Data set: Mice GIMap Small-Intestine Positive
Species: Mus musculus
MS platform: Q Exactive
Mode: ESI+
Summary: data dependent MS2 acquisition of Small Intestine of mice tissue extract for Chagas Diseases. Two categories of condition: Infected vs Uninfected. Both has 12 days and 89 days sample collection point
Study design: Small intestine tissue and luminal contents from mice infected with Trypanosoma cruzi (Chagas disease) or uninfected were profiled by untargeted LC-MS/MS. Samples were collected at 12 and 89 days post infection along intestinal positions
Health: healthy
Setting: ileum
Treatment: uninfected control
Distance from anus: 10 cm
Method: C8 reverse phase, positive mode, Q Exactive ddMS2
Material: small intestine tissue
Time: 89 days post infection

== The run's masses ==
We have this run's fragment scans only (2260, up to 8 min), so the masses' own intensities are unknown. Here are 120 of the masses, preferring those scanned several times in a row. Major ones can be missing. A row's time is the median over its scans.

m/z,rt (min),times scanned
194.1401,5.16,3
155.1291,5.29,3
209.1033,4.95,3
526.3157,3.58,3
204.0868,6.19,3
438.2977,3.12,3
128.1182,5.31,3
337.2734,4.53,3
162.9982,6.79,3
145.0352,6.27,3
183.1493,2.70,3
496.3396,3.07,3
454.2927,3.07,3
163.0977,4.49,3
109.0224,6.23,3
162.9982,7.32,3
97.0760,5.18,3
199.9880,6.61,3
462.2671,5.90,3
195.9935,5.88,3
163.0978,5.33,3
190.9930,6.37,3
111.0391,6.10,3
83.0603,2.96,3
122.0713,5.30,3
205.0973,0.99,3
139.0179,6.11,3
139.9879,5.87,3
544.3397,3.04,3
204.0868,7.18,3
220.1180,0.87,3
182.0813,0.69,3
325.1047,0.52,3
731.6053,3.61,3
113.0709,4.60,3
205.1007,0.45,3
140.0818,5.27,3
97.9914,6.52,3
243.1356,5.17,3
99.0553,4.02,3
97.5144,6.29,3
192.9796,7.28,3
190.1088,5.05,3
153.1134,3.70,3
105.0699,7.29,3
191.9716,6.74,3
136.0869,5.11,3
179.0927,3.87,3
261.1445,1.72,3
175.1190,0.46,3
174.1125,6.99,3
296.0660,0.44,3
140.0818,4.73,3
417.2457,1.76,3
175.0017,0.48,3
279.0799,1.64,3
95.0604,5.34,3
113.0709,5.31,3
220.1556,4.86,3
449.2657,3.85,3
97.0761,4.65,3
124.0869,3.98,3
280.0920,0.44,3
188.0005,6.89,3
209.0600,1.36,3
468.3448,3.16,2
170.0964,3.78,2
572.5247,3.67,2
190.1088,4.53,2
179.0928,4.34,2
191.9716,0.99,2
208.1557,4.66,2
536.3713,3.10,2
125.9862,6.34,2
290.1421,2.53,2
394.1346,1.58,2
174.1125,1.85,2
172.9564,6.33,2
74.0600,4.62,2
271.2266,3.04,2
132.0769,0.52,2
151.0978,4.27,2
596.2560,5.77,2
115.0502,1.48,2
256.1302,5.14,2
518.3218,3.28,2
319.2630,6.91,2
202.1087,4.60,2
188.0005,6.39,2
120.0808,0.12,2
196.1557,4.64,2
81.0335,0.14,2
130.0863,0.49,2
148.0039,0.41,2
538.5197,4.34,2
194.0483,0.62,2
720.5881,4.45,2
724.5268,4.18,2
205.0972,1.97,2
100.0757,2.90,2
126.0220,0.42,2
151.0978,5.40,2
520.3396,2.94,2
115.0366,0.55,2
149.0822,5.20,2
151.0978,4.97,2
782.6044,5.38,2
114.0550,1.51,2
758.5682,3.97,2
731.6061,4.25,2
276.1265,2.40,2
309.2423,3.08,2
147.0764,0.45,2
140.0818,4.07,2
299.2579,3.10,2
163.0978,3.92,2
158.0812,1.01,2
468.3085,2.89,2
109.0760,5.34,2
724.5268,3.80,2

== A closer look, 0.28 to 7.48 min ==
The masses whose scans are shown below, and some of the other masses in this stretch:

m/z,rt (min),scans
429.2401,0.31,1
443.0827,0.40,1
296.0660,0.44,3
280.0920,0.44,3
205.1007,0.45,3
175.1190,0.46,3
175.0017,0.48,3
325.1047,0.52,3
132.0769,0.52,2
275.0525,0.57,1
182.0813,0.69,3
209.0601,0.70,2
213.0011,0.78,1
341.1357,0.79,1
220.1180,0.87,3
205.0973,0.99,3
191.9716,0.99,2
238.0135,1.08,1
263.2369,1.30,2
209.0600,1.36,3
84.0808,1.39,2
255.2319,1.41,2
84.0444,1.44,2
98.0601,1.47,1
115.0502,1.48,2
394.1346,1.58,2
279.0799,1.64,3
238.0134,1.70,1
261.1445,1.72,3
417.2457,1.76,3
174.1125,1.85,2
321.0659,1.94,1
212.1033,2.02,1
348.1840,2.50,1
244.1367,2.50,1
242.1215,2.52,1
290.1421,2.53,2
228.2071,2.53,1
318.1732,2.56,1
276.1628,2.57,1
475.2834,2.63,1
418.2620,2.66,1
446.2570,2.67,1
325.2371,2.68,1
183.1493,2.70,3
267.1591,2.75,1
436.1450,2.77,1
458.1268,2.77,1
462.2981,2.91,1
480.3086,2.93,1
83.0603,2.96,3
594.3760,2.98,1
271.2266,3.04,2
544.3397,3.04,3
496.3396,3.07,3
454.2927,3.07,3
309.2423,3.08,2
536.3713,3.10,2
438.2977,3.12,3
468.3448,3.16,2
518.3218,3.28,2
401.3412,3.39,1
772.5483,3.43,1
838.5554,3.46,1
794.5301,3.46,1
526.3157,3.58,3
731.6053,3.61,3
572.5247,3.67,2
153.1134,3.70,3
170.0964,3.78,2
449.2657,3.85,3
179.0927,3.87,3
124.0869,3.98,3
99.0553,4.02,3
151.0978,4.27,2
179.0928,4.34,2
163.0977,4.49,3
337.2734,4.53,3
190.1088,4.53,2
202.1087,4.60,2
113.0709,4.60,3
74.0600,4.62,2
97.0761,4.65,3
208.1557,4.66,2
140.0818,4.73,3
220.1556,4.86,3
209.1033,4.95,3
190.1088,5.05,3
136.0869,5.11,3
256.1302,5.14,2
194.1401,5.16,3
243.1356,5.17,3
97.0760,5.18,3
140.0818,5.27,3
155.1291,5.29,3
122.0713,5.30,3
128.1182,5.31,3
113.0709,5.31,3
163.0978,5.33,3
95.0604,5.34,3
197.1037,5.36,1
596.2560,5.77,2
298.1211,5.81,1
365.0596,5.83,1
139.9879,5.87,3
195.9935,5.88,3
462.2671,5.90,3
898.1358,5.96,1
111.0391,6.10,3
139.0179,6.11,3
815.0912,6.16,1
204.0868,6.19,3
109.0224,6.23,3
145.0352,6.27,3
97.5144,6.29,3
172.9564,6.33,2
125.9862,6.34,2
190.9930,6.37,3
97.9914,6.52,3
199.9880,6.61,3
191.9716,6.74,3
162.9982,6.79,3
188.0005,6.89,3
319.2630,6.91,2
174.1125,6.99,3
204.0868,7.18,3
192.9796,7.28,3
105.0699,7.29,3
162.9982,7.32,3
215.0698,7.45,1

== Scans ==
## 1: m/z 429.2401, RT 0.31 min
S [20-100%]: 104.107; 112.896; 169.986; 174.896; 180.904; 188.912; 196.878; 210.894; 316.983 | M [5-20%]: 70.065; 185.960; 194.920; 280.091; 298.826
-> Fragments with one fitting formula: 104.107 C5H14NO+, 70.065 C4H8N+. No confident formula. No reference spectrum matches.

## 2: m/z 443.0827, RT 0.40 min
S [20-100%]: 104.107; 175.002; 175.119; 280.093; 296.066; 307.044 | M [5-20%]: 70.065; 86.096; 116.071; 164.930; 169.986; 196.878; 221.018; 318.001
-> Fragments with one fitting formula: 116.071 C5H10NO2+, 104.107 C5H14NO+, 86.096 C5H12N+, 70.065 C4H8N+. No confident formula. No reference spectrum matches.

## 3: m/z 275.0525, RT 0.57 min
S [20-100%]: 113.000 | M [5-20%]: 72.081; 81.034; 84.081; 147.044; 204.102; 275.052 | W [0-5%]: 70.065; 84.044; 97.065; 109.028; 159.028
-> [M+H]+ of C7H15O9P; best candidate, uncertain: COP(=O)(O)OC1C(O)C(O)C(O)C(O)C1O.
Chance of each structure for C7H15O9P [M+H]+: COP(=O)(O)OC1C(O)C(O)C(O)C(O)C1O 66% | other 34%
Peaks: m/z 275.052 C7H16O9P+ (precursor) | m/z 113.000 CH6O4P+ | m/z 109.028 C6H5O2+ | m/z 81.034 C5H5O+

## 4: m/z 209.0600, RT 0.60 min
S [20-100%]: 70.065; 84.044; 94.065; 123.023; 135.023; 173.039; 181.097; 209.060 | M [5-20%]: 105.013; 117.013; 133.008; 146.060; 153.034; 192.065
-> Mass differences fit 2 H2O to 173.039. Fragments with one fitting formula: 94.065 C6H8N+, 84.044 C4H6NO+, 70.065 C4H8N+. No confident formula. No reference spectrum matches.

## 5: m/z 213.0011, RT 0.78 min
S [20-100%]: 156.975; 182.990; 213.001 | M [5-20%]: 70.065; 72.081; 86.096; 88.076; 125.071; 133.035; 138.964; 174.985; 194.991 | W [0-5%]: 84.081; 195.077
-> Mass differences fit H2O to 194.991, CH2O to 182.990, HPO3 to 133.035. No confident formula. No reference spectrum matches.

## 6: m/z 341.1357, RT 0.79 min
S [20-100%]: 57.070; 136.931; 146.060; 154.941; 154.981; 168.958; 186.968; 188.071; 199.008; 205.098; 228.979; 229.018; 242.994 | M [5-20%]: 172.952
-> Fragments with one fitting formula: 57.070 C4H9+. No confident formula. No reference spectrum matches.

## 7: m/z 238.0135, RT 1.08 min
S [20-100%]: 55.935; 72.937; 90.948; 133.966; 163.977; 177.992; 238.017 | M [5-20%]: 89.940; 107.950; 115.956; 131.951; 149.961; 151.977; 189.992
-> Reads as inorganic or metal-containing ion.

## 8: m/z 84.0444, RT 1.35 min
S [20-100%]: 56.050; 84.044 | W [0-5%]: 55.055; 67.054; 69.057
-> Composition C4H6NO+; not identified further. Possibly formed in the source.
Peaks: m/z 84.044 C4H6NO+ (precursor) | m/z 56.050 C3H6N+ (loss of CO)

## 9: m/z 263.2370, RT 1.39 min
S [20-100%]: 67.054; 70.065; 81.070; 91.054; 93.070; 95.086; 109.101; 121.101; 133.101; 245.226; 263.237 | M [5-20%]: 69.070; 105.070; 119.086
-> Level 4: C18H31O+.
Peaks: m/z 263.237 C18H31O+ (precursor) | m/z 245.226 C18H29+ (loss of H2O) | m/z 133.101 C10H13+ | m/z 121.101 C9H13+ | m/z 119.086 C9H11+ | m/z 109.101 C8H13+ | m/z 105.070 C8H9+ | m/z 95.086 C7H11+ | m/z 93.070 C7H9+ | m/z 91.054 C7H7+ | m/z 81.070 C6H9+ | m/z 69.070 C5H9+ | m/z 67.054 C5H7+

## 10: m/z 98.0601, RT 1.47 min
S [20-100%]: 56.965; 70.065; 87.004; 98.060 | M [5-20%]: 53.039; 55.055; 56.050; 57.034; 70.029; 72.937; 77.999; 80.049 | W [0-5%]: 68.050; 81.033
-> Composition C5H8NO+; not identified further. Possibly formed in the source.
Peaks: m/z 98.060 C5H8NO+ (precursor) | m/z 81.033 C5H5O+ (loss of NH3) | m/z 80.049 C5H6N+ (loss of H2O) | m/z 70.065 C4H8N+ (loss of CO) | m/z 70.029 C3H4NO+ (loss of C2H4) | m/z 68.050 C4H6N+ (loss of CH2O) | m/z 57.034 C3H5O+ (loss of C2H3N) | m/z 56.050 C3H6N+ (loss of C2H2O) | m/z 55.055 C4H7+ (loss of HNCO) | m/z 53.039 C4H5+ (loss of CH3NO)

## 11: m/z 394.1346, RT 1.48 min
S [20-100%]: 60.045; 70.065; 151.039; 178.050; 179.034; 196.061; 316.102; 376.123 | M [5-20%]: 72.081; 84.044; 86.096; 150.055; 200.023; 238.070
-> Composition C15H24NO11+; not identified further.
Peaks: m/z 376.123 C15H22NO10+ (loss of H2O) | m/z 316.102 C13H18NO8+ (loss of C2H6O3) | m/z 196.061 C9H10NO4+ | m/z 179.034 C9H7O4+ | m/z 178.050 C9H8NO3+ | m/z 151.039 C8H7O3+ | m/z 150.055 C8H8NO2+ | m/z 86.096 C5H12N+ | m/z 84.044 C4H6NO+ | m/z 72.081 C4H10N+ | m/z 70.065 C4H8N+ | m/z 60.045 C2H6NO+

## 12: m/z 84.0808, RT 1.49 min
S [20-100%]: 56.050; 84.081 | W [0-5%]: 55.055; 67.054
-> Composition C5H10N+; not identified further.
Peaks: m/z 84.081 C5H10N+ (precursor) | m/z 67.054 C5H7+ (loss of NH3) | m/z 56.050 C3H6N+ (loss of C2H4) | m/z 55.055 C4H7+ (loss of CH3N)

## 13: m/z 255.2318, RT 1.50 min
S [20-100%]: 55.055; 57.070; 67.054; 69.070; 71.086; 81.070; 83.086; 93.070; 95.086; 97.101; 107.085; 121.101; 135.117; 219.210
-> Level 2: 16-hydroxypalmitic acid | C16H32O3 | [M+H-H2O]+ | C(CCCCCCCO)CCCCCCCC(=O)O The spectrum does not place double bonds or branches.
Peaks: m/z 219.210 C16H27+ (loss of 2 H2O) | m/z 135.117 C10H15+ | m/z 121.101 C9H13+ | m/z 107.085 C8H11+ | m/z 97.101 C7H13+ | m/z 95.086 C7H11+ | m/z 93.070 C7H9+ | m/z 83.086 C6H11+ | m/z 81.070 C6H9+ | m/z 71.086 C5H11+ | m/z 69.070 C5H9+ | m/z 67.054 C5H7+ | m/z 57.070 C4H9+ | m/z 55.055 C4H7+

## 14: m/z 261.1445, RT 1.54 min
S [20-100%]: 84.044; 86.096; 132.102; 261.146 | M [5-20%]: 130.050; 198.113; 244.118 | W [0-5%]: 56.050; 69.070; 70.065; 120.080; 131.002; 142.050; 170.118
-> C11H20N2O5, seen as [M+H]+. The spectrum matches gamma-Glutamylleucine, CC(C)CC(N=C(O)CCC(N)C(=O)O)C(=O)O (MSI level 2). No standard was run, so an isomer is possible.
Peaks: m/z 261.146 C11H21N2O5+ (precursor) | m/z 244.118 C11H18NO5+ (loss of NH3) | m/z 198.113 C10H16NO3+ (loss of CH5NO2) | m/z 170.118 C9H16NO2+ (loss of C2H5NO3) | m/z 142.050 C6H8NO3+ | m/z 132.102 C6H14NO2+ | m/z 130.050 C5H8NO3+ | m/z 86.096 C5H12N+ | m/z 84.044 C4H6NO+ | m/z 56.050 C3H6N+

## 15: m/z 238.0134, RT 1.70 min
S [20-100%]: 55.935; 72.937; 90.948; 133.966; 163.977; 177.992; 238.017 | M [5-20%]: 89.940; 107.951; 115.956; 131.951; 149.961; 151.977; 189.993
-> Reads as inorganic or metal-containing ion.

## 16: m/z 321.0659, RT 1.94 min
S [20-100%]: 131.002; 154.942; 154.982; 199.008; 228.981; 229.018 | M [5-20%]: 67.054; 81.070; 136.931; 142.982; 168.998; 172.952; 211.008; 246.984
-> Fragments with one fitting formula: 81.070 C6H9+, 67.054 C5H7+. No confident formula. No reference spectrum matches.

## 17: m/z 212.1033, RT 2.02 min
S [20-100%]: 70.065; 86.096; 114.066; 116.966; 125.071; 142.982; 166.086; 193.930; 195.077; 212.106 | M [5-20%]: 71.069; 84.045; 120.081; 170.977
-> Mass differences fit NH3 to 195.077. Fragments with one fitting formula: 125.071 C6H9N2O+, 120.081 C8H10N+, 114.066 C4H8N3O+, 86.096 C5H12N+, 84.045 C4H6NO+, 70.065 C4H8N+. No confident formula. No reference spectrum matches.

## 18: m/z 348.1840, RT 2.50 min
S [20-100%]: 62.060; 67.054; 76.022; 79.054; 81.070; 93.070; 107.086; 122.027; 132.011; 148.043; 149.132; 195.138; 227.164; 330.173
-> Tentative composition C16H30NO5S+.
Peaks: m/z 330.173 C16H28NO4S+ (loss of H2O) | m/z 227.164 C13H23O3+ | m/z 195.138 C12H19O2+ | m/z 149.132 C11H17+ | m/z 148.043 C5H10NO2S+ | m/z 132.011 C4H6NO2S+ | m/z 122.027 C3H8NO2S+ | m/z 107.086 C8H11+ | m/z 93.070 C7H9+ | m/z 81.070 C6H9+ | m/z 79.054 C6H7+ | m/z 76.022 C2H6NS+ | m/z 67.054 C5H7+ | m/z 62.060 C2H8NO+

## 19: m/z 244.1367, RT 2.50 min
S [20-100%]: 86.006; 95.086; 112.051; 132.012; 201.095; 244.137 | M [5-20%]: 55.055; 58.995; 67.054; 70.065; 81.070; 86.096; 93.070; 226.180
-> Composition C12H22NO2S+; not identified further.
Chance of each structure for C12H23NO3S [M+H-H2O]+: CCCCCC(O)C=CCNC(CS)C(=O)O 9% | CCCCCCC(O)CC1NC(C(=O)O)CS1 (in silico) 8% | other 83%
Peaks: m/z 244.137 C12H22NO2S+ (precursor) | m/z 201.095 C10H17O2S+ (loss of C2H5N) | m/z 132.012 C4H6NO2S+ | m/z 95.086 C7H11+ | m/z 93.070 C7H9+ | m/z 86.096 C5H12N+ | m/z 86.006 C3H4NS+ | m/z 81.070 C6H9+ | m/z 70.065 C4H8N+ | m/z 67.054 C5H7+ | m/z 58.995 C2H3S+ | m/z 55.055 C4H7+

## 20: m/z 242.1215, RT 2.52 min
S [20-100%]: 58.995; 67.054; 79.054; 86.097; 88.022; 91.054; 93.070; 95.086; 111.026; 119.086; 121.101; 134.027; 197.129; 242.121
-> Tentative composition C12H20NO2S+. This scan alone may not settle the call.
Peaks: m/z 242.121 C12H20NO2S+ (precursor) | m/z 134.027 C4H8NO2S+ | m/z 121.101 C9H13+ | m/z 119.086 C9H11+ | m/z 111.026 C6H7S+ | m/z 95.086 C7H11+ | m/z 93.070 C7H9+ | m/z 91.054 C7H7+ | m/z 88.022 C3H6NS+ | m/z 86.097 C5H12N+ | m/z 79.054 C6H7+ | m/z 67.054 C5H7+ | m/z 58.995 C2H3S+

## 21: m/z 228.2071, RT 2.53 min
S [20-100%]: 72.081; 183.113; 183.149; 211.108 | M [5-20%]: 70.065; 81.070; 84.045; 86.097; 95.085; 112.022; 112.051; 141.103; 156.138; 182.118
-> Composition C12H26N3O+; not identified further.
Peaks: m/z 183.149 C10H19N2O+ (loss of C2H7N) | m/z 156.138 C9H18NO+ (loss of C3H8N2) | m/z 141.103 C7H13N2O+ (loss of C5H13N) | m/z 95.085 C7H11+ | m/z 86.097 C5H12N+ | m/z 84.045 C4H6NO+ | m/z 81.070 C6H9+ | m/z 72.081 C4H10N+ | m/z 70.065 C4H8N+

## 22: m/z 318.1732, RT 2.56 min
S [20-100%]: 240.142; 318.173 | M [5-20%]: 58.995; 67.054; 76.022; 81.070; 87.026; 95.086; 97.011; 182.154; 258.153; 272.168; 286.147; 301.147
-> Likely formula C15H27NO4S ([M+H]+, ion C15H28NO4S+). Class: Carboxylic acids and derivatives.
Chance of each structure for C15H27NO4S [M+H]+: COC(=O)CCCCCCCCCC1NC(C(=O)O)CS1 (in silico) 19% | O=C(O)CCCCCCCCCCC1NC(C(=O)O)CS1 (in silico) 3% | other 78%
Peaks: m/z 318.173 C15H28NO4S+ (precursor) | m/z 301.147 C15H25O4S+ (loss of NH3) | m/z 286.147 C14H24NO3S+ (loss of CH4O) | m/z 272.168 C14H26NO2S+ (loss of CH2O2) | m/z 258.153 C13H24NO2S+ (loss of C2H4O2) | m/z 240.142 C13H22NOS+ (loss of C2H6O3) | m/z 182.154 C11H20NO+ | m/z 97.011 C5H5S+ | m/z 95.086 C7H11+ | m/z 87.026 C4H7S+ | m/z 81.070 C6H9+ | m/z 76.022 C2H6NS+ | m/z 67.054 C5H7+ | m/z 58.995 C2H3S+

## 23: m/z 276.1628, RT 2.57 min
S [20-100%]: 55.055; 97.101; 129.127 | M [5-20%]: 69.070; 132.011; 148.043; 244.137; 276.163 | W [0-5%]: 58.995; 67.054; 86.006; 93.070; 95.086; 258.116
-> Composition C13H26NO3S+; not identified further.
Peaks: m/z 276.163 C13H26NO3S+ (precursor) | m/z 244.137 C12H22NO2S+ (loss of CH4O) | m/z 148.043 C5H10NO2S+ | m/z 132.011 C4H6NO2S+ | m/z 129.127 C8H17O+ | m/z 97.101 C7H13+ | m/z 95.086 C7H11+ | m/z 69.070 C5H9+ | m/z 55.055 C4H7+

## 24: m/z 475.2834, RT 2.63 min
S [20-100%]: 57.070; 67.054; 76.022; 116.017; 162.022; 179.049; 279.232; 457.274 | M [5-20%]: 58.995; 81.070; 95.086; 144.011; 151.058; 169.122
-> Tentative composition C23H43N2O6S+.
Peaks: m/z 457.274 C23H41N2O5S+ (loss of H2O) | m/z 279.232 C18H31O2+ | m/z 169.122 C10H17O2+ | m/z 162.022 C5H8NO3S+ | m/z 151.058 C9H11S+ | m/z 144.011 C5H6NO2S+ | m/z 116.017 C4H6NOS+ | m/z 95.086 C7H11+ | m/z 81.070 C6H9+ | m/z 76.022 C2H6NS+ | m/z 67.054 C5H7+ | m/z 58.995 C2H3S+ | m/z 57.070 C4H9+

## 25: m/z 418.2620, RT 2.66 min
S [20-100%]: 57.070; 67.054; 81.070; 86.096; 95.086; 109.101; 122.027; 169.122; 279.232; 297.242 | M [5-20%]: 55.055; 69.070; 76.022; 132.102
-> Likely formula C21H39NO5S ([M+H]+, ion C21H40NO5S+).
Peaks: m/z 297.242 C18H33O3+ | m/z 279.232 C18H31O2+ | m/z 169.122 C10H17O2+ | m/z 132.102 C6H14NO2+ | m/z 122.027 C3H8NO2S+ | m/z 109.101 C8H13+ | m/z 95.086 C7H11+ | m/z 86.096 C5H12N+ | m/z 81.070 C6H9+ | m/z 76.022 C2H6NS+ | m/z 69.070 C5H9+ | m/z 67.054 C5H7+ | m/z 57.070 C4H9+ | m/z 55.055 C4H7+

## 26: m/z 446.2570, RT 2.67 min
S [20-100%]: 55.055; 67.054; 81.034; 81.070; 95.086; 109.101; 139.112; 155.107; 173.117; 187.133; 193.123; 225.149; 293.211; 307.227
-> Tentative composition C22H40NO6S+.
Peaks: m/z 307.227 C19H31O3+ | m/z 293.211 C18H29O3+ | m/z 225.149 C13H21O3+ | m/z 193.123 C12H17O2+ | m/z 187.133 C10H19O3+ | m/z 173.117 C9H17O3+ | m/z 155.107 C9H15O2+ | m/z 139.112 C9H15O+ | m/z 109.101 C8H13+ | m/z 95.086 C7H11+ | m/z 81.070 C6H9+ | m/z 81.034 C5H5O+ | m/z 67.054 C5H7+ | m/z 55.055 C4H7+

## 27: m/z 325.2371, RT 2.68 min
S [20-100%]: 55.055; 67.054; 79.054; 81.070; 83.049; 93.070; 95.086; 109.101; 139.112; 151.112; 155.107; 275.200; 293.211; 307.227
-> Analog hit: FA 18:3;O | [M+H]+ | delta +30.0106 | +CH2O. Likely C19H32O4, observed as [M+H]+. Treat the relationship as a lead only.
Peaks: m/z 307.227 C19H31O3+ (loss of H2O) | m/z 155.107 C9H15O2+ | m/z 151.112 C10H15O+ | m/z 139.112 C9H15O+ | m/z 109.101 C8H13+ | m/z 95.086 C7H11+ | m/z 93.070 C7H9+ | m/z 83.049 C5H7O+ | m/z 81.070 C6H9+ | m/z 79.054 C6H7+ | m/z 67.054 C5H7+ | m/z 55.055 C4H7+

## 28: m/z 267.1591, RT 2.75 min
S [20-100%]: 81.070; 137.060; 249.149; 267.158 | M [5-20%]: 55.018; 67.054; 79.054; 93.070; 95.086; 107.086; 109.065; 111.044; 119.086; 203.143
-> Composition C15H23O4+; not identified further.
Peaks: m/z 267.158 C15H23O4+ (precursor) | m/z 249.149 C15H21O3+ (loss of H2O) | m/z 203.143 C14H19O+ (loss of CH2O2 + H2O) | m/z 137.060 C8H9O2+ | m/z 119.086 C9H11+ | m/z 111.044 C6H7O2+ | m/z 109.065 C7H9O+ | m/z 107.086 C8H11+ | m/z 95.086 C7H11+ | m/z 93.070 C7H9+ | m/z 81.070 C6H9+ | m/z 79.054 C6H7+ | m/z 67.054 C5H7+ | m/z 55.018 C3H3O+

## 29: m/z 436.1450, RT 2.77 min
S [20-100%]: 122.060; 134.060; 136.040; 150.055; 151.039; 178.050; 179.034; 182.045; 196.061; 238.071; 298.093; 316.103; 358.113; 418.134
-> Composition C17H26NO12+; not identified further.
Peaks: m/z 418.134 C17H24NO11+ (loss of H2O) | m/z 358.113 C15H20NO9+ (loss of C2H6O3) | m/z 316.103 C13H18NO8+ | m/z 298.093 C13H16NO7+ | m/z 238.071 C11H12NO5+ | m/z 196.061 C9H10NO4+ | m/z 182.045 C8H8NO4+ | m/z 179.034 C9H7O4+ | m/z 178.050 C9H8NO3+ | m/z 151.039 C8H7O3+ | m/z 150.055 C8H8NO2+ | m/z 136.040 C7H6NO2+ | m/z 134.060 C8H8NO+ | m/z 122.060 C7H8NO+

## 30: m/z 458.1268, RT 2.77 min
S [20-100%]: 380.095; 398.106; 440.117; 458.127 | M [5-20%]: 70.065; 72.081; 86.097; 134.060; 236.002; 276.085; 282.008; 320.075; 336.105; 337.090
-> Likely formula C17H25NO12 ([M+Na]+, ion C17H25NNaO12+).
Chance of each structure for C17H25NO12 [M+Na]+: CC(=O)NC1C(OC(C)=O)CC(O)(C(=O)O)OC1C(O)C(COC(C)=O)OC(C)=O 11% | CC(=O)NC1C(OC(C)=O)CC(O)(C(=O)O)OC1C(OC(C)=O)C(O)COC(C)=O 7% | CC(=O)NC1C(O)CC(O)(C(=O)O)OC1C(OC(C)=O)C(COC(C)=O)OC(C)=O 6% | other 76%
Peaks: m/z 458.127 C17H25NNaO12+ (precursor) | m/z 440.117 C17H23NNaO11+ (loss of H2O) | m/z 398.106 C15H21NNaO10+ (loss of C2H4O2) | m/z 380.095 C15H19NNaO9+ (loss of C2H6O3) | m/z 337.090 C14H18NaO8+ | m/z 336.105 C14H19NNaO7+ | m/z 320.075 C15H14NO7+ | m/z 282.008 C7H8NO11+ | m/z 276.085 C12H15NNaO5+ | m/z 236.002 C4H7NNaO9+ | m/z 134.060 C8H8NO+ | m/z 86.097 C5H12N+ | m/z 72.081 C4H10N+ | m/z 70.065 C4H8N+

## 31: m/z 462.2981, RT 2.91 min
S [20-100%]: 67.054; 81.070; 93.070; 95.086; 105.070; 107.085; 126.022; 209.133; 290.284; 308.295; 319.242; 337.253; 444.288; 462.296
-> A weak lead: LPE 18:1, C23H46NO7P, [M+H-H2O]+. Another ion of the same compound would help confirm this.
Peaks: m/z 462.296 C23H45NO6P+ (precursor) | m/z 444.288 C23H43NO5P+ (loss of H2O) | m/z 308.295 C20H38NO+ | m/z 290.284 C20H36N+ | m/z 209.133 C16H17+ | m/z 107.085 C8H11+ | m/z 105.070 C8H9+ | m/z 95.086 C7H11+ | m/z 93.070 C7H9+ | m/z 81.070 C6H9+ | m/z 67.054 C5H7+

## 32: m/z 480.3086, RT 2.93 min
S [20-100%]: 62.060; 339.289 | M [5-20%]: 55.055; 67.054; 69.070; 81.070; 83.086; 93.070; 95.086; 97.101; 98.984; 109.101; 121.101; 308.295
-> Appears at about the same time as scan 31, and the two masses fit one molecule, C23H46NO7P, as [M+H-H2O]+ there and [M+H]+ here. Level 3: LPE 18:1 | C23H46NO7P | [M+H]+. Double-bond position and branching are not determined.
Peaks: m/z 339.289 C21H39O3+ | m/z 308.295 C20H38NO+ | m/z 121.101 C9H13+ | m/z 109.101 C8H13+ | m/z 98.984 H4O4P+ | m/z 97.101 C7H13+ | m/z 95.086 C7H11+ | m/z 93.070 C7H9+ | m/z 83.086 C6H11+ | m/z 81.070 C6H9+ | m/z 69.070 C5H9+ | m/z 67.054 C5H7+ | m/z 62.060 C2H8NO+ | m/z 55.055 C4H7+

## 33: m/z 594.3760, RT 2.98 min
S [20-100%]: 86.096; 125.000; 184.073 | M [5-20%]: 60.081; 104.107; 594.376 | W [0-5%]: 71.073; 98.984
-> Likely the lipid PC 21:1;O (C29H57NO9P, [M]+).
Peaks: m/z 594.376 C29H57NO9P+ (precursor) | m/z 184.073 C5H15NO4P+ | m/z 125.000 C2H6O4P+ | m/z 104.107 C5H14NO+ | m/z 86.096 C5H12N+ | m/z 60.081 C3H10N+

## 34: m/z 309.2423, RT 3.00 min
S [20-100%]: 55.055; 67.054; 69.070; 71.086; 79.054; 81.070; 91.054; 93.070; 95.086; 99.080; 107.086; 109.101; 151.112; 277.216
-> A weak lead: FA 18:3;O methyl ester, C19H32O3, [M+H]+.
Peaks: m/z 277.216 C18H29O2+ (loss of CH4O) | m/z 151.112 C10H15O+ | m/z 109.101 C8H13+ | m/z 107.086 C8H11+ | m/z 99.080 C6H11O+ | m/z 95.086 C7H11+ | m/z 93.070 C7H9+ | m/z 91.054 C7H7+ | m/z 81.070 C6H9+ | m/z 79.054 C6H7+ | m/z 71.086 C5H11+ | m/z 69.070 C5H9+ | m/z 67.054 C5H7+ | m/z 55.055 C4H7+

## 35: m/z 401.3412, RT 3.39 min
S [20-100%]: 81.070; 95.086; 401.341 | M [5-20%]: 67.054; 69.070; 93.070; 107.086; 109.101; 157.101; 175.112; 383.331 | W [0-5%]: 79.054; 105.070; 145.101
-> [M+H]+ of C27H44O2; a weak lead is 7-Oxocholesterol, CC(C)CCCC(C)C1CCC2C3C(=O)C=C4CC(O)CCC4(C)C3CCC12C or something close to it. Class: Steroids and steroid derivatives.
Peaks: m/z 401.341 C27H45O2+ (precursor) | m/z 383.331 C27H43O+ (loss of H2O) | m/z 175.112 C12H15O+ | m/z 157.101 C12H13+ | m/z 145.101 C11H13+ | m/z 109.101 C8H13+ | m/z 107.086 C8H11+ | m/z 105.070 C8H9+ | m/z 95.086 C7H11+ | m/z 93.070 C7H9+ | m/z 81.070 C6H9+ | m/z 79.054 C6H7+ | m/z 69.070 C5H9+ | m/z 67.054 C5H7+

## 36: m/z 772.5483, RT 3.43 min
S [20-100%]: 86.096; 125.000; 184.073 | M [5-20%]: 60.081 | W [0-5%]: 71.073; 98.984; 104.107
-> Likely the lipid PC 34:3;O (C42H78NO9P, [M+H]+).
Peaks: m/z 184.073 C5H15NO4P+ | m/z 125.000 C2H6O4P+ | m/z 98.984 H4O4P+ | m/z 86.096 C5H12N+ | m/z 60.081 C3H10N+

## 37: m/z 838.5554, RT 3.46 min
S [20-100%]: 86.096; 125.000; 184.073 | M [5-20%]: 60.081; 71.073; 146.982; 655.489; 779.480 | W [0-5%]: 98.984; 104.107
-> Tentative composition C44H82NNaO10P+. Class: Glycerophospholipids. Another ion of the same compound would help confirm this.
Peaks: m/z 146.982 C2H5NaO4P+ | m/z 86.096 C5H12N+ | m/z 60.081 C3H10N+

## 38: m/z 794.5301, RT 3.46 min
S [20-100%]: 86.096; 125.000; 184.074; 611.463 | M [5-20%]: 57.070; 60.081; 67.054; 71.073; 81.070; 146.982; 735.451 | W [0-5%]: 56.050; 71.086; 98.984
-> Appears at about the same time as scan 36, and the two masses fit one molecule, C42H78NO9P, as [M+H]+ there and [M+Na]+ here. Without that clue: Fragments with one fitting formula: 86.096 C5H12N+, 81.070 C6H9+, 67.054 C5H7+, 60.081 C3H10N+, 57.070 C4H9+. No confident formula. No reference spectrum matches.

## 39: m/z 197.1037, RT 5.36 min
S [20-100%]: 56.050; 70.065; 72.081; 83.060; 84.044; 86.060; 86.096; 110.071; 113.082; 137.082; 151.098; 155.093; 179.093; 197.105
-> Tentative composition C8H13N4O2+.
Peaks: m/z 197.105 C8H13N4O2+ (precursor) | m/z 179.093 C8H11N4O+ (loss of H2O) | m/z 155.093 C6H11N4O+ (loss of C2H2O) | m/z 151.098 C7H11N4+ (loss of CH2O2) | m/z 137.082 C6H9N4+ (loss of C2H4O2) | m/z 113.082 C4H9N4+ (loss of C4H4O2) | m/z 110.071 C5H8N3+ (loss of C3H5NO2) | m/z 86.096 C5H12N+ | m/z 86.060 C4H8NO+ | m/z 84.044 C4H6NO+ | m/z 83.060 C4H7N2+ | m/z 72.081 C4H10N+ | m/z 70.065 C4H8N+ | m/z 56.050 C3H6N+

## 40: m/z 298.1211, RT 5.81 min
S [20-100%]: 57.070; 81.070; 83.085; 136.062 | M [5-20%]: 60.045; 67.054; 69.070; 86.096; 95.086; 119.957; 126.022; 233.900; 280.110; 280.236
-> Mass differences fit H2O to 280.110. Fragments with one fitting formula: 95.086 C7H11+, 86.096 C5H12N+, 83.085 C6H11+, 81.070 C6H9+, 69.070 C5H9+, 67.054 C5H7+, 60.045 C2H6NO+, 57.070 C4H9+. No confident formula. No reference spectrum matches.

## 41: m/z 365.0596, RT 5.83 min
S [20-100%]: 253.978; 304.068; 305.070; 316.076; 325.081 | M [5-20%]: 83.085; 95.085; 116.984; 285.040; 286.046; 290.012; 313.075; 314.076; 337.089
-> Fragments with one fitting formula: 95.085 C7H11+, 83.085 C6H11+. No confident formula. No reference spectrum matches.

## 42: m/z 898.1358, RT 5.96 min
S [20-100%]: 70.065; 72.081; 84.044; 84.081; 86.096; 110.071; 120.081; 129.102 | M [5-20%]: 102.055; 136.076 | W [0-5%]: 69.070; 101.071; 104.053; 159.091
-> Fragments with one fitting formula: 136.076 C8H10NO+, 129.102 C6H13N2O+, 120.081 C8H10N+, 110.071 C5H8N3+, 102.055 C4H8NO2+, 86.096 C5H12N+, 84.081 C5H10N+, 84.044 C4H6NO+, 72.081 C4H10N+, 70.065 C4H8N+. No confident formula. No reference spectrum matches.

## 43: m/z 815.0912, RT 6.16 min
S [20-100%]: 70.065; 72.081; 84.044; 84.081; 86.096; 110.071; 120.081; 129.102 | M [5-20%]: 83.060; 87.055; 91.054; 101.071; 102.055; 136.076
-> Fragments with one fitting formula: 136.076 C8H10NO+, 129.102 C6H13N2O+, 120.081 C8H10N+, 110.071 C5H8N3+, 102.055 C4H8NO2+, 101.071 C4H9N2O+, 91.054 C7H7+, 87.055 C3H7N2O+, 86.096 C5H12N+, 84.081 C5H10N+, 84.044 C4H6NO+, 83.060 C4H7N2+, 72.081 C4H10N+, 70.065 C4H8N+. No confident formula. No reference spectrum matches.

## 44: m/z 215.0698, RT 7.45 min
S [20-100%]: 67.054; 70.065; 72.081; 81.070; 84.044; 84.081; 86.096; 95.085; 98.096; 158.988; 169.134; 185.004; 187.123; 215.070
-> Fragments with one fitting formula: 98.096 C6H12N+, 86.096 C5H12N+, 84.081 C5H10N+, 84.044 C4H6NO+, 81.070 C6H9+, 72.081 C4H10N+, 70.065 C4H8N+, 67.054 C5H7+. No confident formula. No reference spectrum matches.

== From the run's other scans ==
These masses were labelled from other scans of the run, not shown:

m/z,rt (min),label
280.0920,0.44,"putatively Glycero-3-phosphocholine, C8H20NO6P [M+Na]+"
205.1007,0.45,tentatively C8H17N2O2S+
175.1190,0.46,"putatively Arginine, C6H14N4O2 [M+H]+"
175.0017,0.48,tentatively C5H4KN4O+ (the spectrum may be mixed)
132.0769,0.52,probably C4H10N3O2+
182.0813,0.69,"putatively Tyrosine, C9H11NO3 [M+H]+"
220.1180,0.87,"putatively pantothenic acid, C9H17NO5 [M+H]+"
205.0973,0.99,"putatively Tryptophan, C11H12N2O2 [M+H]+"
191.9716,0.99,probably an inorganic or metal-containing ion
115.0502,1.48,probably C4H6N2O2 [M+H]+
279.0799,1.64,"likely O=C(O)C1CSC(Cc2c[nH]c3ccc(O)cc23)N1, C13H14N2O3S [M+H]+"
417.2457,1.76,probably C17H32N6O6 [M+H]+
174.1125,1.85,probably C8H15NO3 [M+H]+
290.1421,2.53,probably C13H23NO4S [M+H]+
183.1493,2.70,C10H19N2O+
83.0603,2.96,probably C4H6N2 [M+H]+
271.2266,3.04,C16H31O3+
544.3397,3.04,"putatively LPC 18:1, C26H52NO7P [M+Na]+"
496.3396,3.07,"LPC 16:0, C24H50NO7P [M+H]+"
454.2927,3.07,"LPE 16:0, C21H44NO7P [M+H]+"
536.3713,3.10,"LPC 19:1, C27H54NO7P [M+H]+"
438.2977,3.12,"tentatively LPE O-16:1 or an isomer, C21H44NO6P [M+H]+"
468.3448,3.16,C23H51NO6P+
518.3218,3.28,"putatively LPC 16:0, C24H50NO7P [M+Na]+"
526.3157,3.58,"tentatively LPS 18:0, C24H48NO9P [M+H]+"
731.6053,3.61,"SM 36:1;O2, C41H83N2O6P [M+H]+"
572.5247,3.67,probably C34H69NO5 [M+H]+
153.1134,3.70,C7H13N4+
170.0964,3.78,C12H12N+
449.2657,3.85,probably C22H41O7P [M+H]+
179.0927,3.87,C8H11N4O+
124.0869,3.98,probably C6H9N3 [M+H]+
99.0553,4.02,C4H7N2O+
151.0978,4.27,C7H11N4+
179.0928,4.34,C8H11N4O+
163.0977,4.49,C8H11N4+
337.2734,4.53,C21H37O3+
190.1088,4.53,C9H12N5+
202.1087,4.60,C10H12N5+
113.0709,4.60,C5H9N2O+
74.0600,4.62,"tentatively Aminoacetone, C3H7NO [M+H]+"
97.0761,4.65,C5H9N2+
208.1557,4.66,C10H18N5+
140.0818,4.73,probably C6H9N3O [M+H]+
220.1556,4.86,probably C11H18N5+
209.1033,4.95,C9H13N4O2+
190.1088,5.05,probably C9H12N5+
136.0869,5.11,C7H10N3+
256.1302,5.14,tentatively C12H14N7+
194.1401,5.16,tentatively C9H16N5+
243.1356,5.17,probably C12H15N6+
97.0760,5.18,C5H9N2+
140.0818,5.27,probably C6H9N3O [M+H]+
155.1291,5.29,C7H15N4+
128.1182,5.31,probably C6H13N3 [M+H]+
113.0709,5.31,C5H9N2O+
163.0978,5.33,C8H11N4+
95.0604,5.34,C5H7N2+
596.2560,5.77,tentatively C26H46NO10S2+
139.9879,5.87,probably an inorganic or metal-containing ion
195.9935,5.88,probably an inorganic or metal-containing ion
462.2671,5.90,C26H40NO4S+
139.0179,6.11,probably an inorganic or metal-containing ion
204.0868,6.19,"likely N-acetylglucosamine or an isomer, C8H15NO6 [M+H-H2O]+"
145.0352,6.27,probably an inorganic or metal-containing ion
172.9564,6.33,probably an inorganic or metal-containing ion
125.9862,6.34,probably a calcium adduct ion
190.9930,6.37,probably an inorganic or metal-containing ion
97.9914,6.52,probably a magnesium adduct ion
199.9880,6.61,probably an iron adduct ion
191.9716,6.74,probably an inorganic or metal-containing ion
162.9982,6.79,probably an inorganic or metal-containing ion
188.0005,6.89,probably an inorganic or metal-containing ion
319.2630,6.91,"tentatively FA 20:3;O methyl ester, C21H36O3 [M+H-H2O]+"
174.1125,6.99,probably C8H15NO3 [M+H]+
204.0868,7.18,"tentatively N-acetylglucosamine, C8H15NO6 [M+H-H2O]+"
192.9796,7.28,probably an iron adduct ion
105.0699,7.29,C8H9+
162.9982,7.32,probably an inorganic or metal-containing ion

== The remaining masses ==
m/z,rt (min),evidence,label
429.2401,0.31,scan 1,unknown
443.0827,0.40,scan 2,unknown
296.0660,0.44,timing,probably [M+K]+ of the molecule that gives 280.0920 (putatively Glycero-3-phosphocholine)
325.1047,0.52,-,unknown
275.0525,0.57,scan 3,"tentatively COP(=O)(O)OC1C(O)C(O)C(O)C(O)C1O, C7H15O9P [M+H]+"
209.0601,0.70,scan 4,unknown
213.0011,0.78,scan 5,unknown
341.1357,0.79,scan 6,unknown
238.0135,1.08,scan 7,probably an inorganic or metal-containing ion
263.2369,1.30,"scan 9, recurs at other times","C18H31O+ (perhaps background, or a peak's tail)"
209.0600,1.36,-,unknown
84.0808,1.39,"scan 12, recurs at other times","C5H10N+ (perhaps background, or a peak's tail)"
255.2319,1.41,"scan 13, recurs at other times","putatively 16-hydroxypalmitic acid or an isomer, C16H32O3 [M+H-H2O]+ (perhaps background, or a peak's tail)"
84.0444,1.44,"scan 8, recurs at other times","C4H6NO+ (perhaps background, or a peak's tail)"
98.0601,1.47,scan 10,probably C5H8NO+
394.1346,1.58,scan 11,C15H24NO11+
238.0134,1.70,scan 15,probably an inorganic or metal-containing ion
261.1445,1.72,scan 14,"putatively gamma-Glutamylleucine or an isomer, C11H20N2O5 [M+H]+"
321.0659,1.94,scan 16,unknown
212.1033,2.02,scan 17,unknown
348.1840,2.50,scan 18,tentatively C16H30NO5S+
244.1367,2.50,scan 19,C12H22NO2S+
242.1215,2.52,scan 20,tentatively C12H20NO2S+
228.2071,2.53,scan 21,C12H26N3O+
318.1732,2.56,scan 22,probably C15H27NO4S [M+H]+
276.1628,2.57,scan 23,C13H26NO3S+
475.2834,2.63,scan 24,tentatively C23H43N2O6S+
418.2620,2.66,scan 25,probably C21H39NO5S [M+H]+
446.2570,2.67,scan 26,tentatively C22H40NO6S+
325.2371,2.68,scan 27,probably C19H32O4 [M+H]+
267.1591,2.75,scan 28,C15H23O4+
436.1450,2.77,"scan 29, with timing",probably [M+H]+ of the molecule that gives 458.1268 (C17H25NO12)
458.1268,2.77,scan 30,probably C17H25NO12 [M+Na]+
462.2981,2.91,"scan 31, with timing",probably [M+H-H2O]+ of the molecule that gives 480.3086 (LPE 18:1)
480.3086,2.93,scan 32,"LPE 18:1, C23H46NO7P [M+H]+"
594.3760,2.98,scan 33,"likely PC 21:1;O, C29H57NO9P [M]+"
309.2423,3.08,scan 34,"tentatively FA 18:3;O methyl ester, C19H32O3 [M+H]+"
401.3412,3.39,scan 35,"tentatively 7-Oxocholesterol or an isomer, C27H44O2 [M+H]+"
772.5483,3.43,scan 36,"likely PC 34:3;O, C42H78NO9P [M+H]+"
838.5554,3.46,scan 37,tentatively C44H82NNaO10P+
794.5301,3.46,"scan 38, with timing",probably [M+Na]+ of the molecule that gives 772.5483 (likely PC 34:3;O)
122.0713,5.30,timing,probably [M+H-H2O]+ of the molecule that gives 140.0818 (C6H9N3O)
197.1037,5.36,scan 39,tentatively C8H13N4O2+
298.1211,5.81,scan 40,unknown
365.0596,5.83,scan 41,unknown
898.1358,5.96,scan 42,unknown
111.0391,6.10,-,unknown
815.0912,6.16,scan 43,unknown
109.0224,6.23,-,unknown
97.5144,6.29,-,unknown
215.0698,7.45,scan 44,unknown

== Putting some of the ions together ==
- At 0.44 min, 2 masses probably come from one molecule, putatively Glycero-3-phosphocholine (C8H20NO6P): 280.0920 [M+Na]+ and 296.0660 [M+K]+.
- At 2.77 min, 2 masses probably come from one molecule, C17H25NO12: 458.1268 [M+Na]+ and 436.1450 [M+H]+.
- At 2.93 min, 2 masses probably come from one molecule, LPE 18:1 (C23H46NO7P): 480.3086 [M+H]+ and 462.2981 [M+H-H2O]+.
- At 3.43 min, 2 masses probably come from one molecule, likely PC 34:3;O (C42H78NO9P): 772.5483 [M+H]+ and 794.5301 [M+Na]+.
- At 5.27 min, 2 masses probably come from one molecule, C6H9N3O: 140.0818 [M+H]+ and 122.0713 [M+H-H2O]+.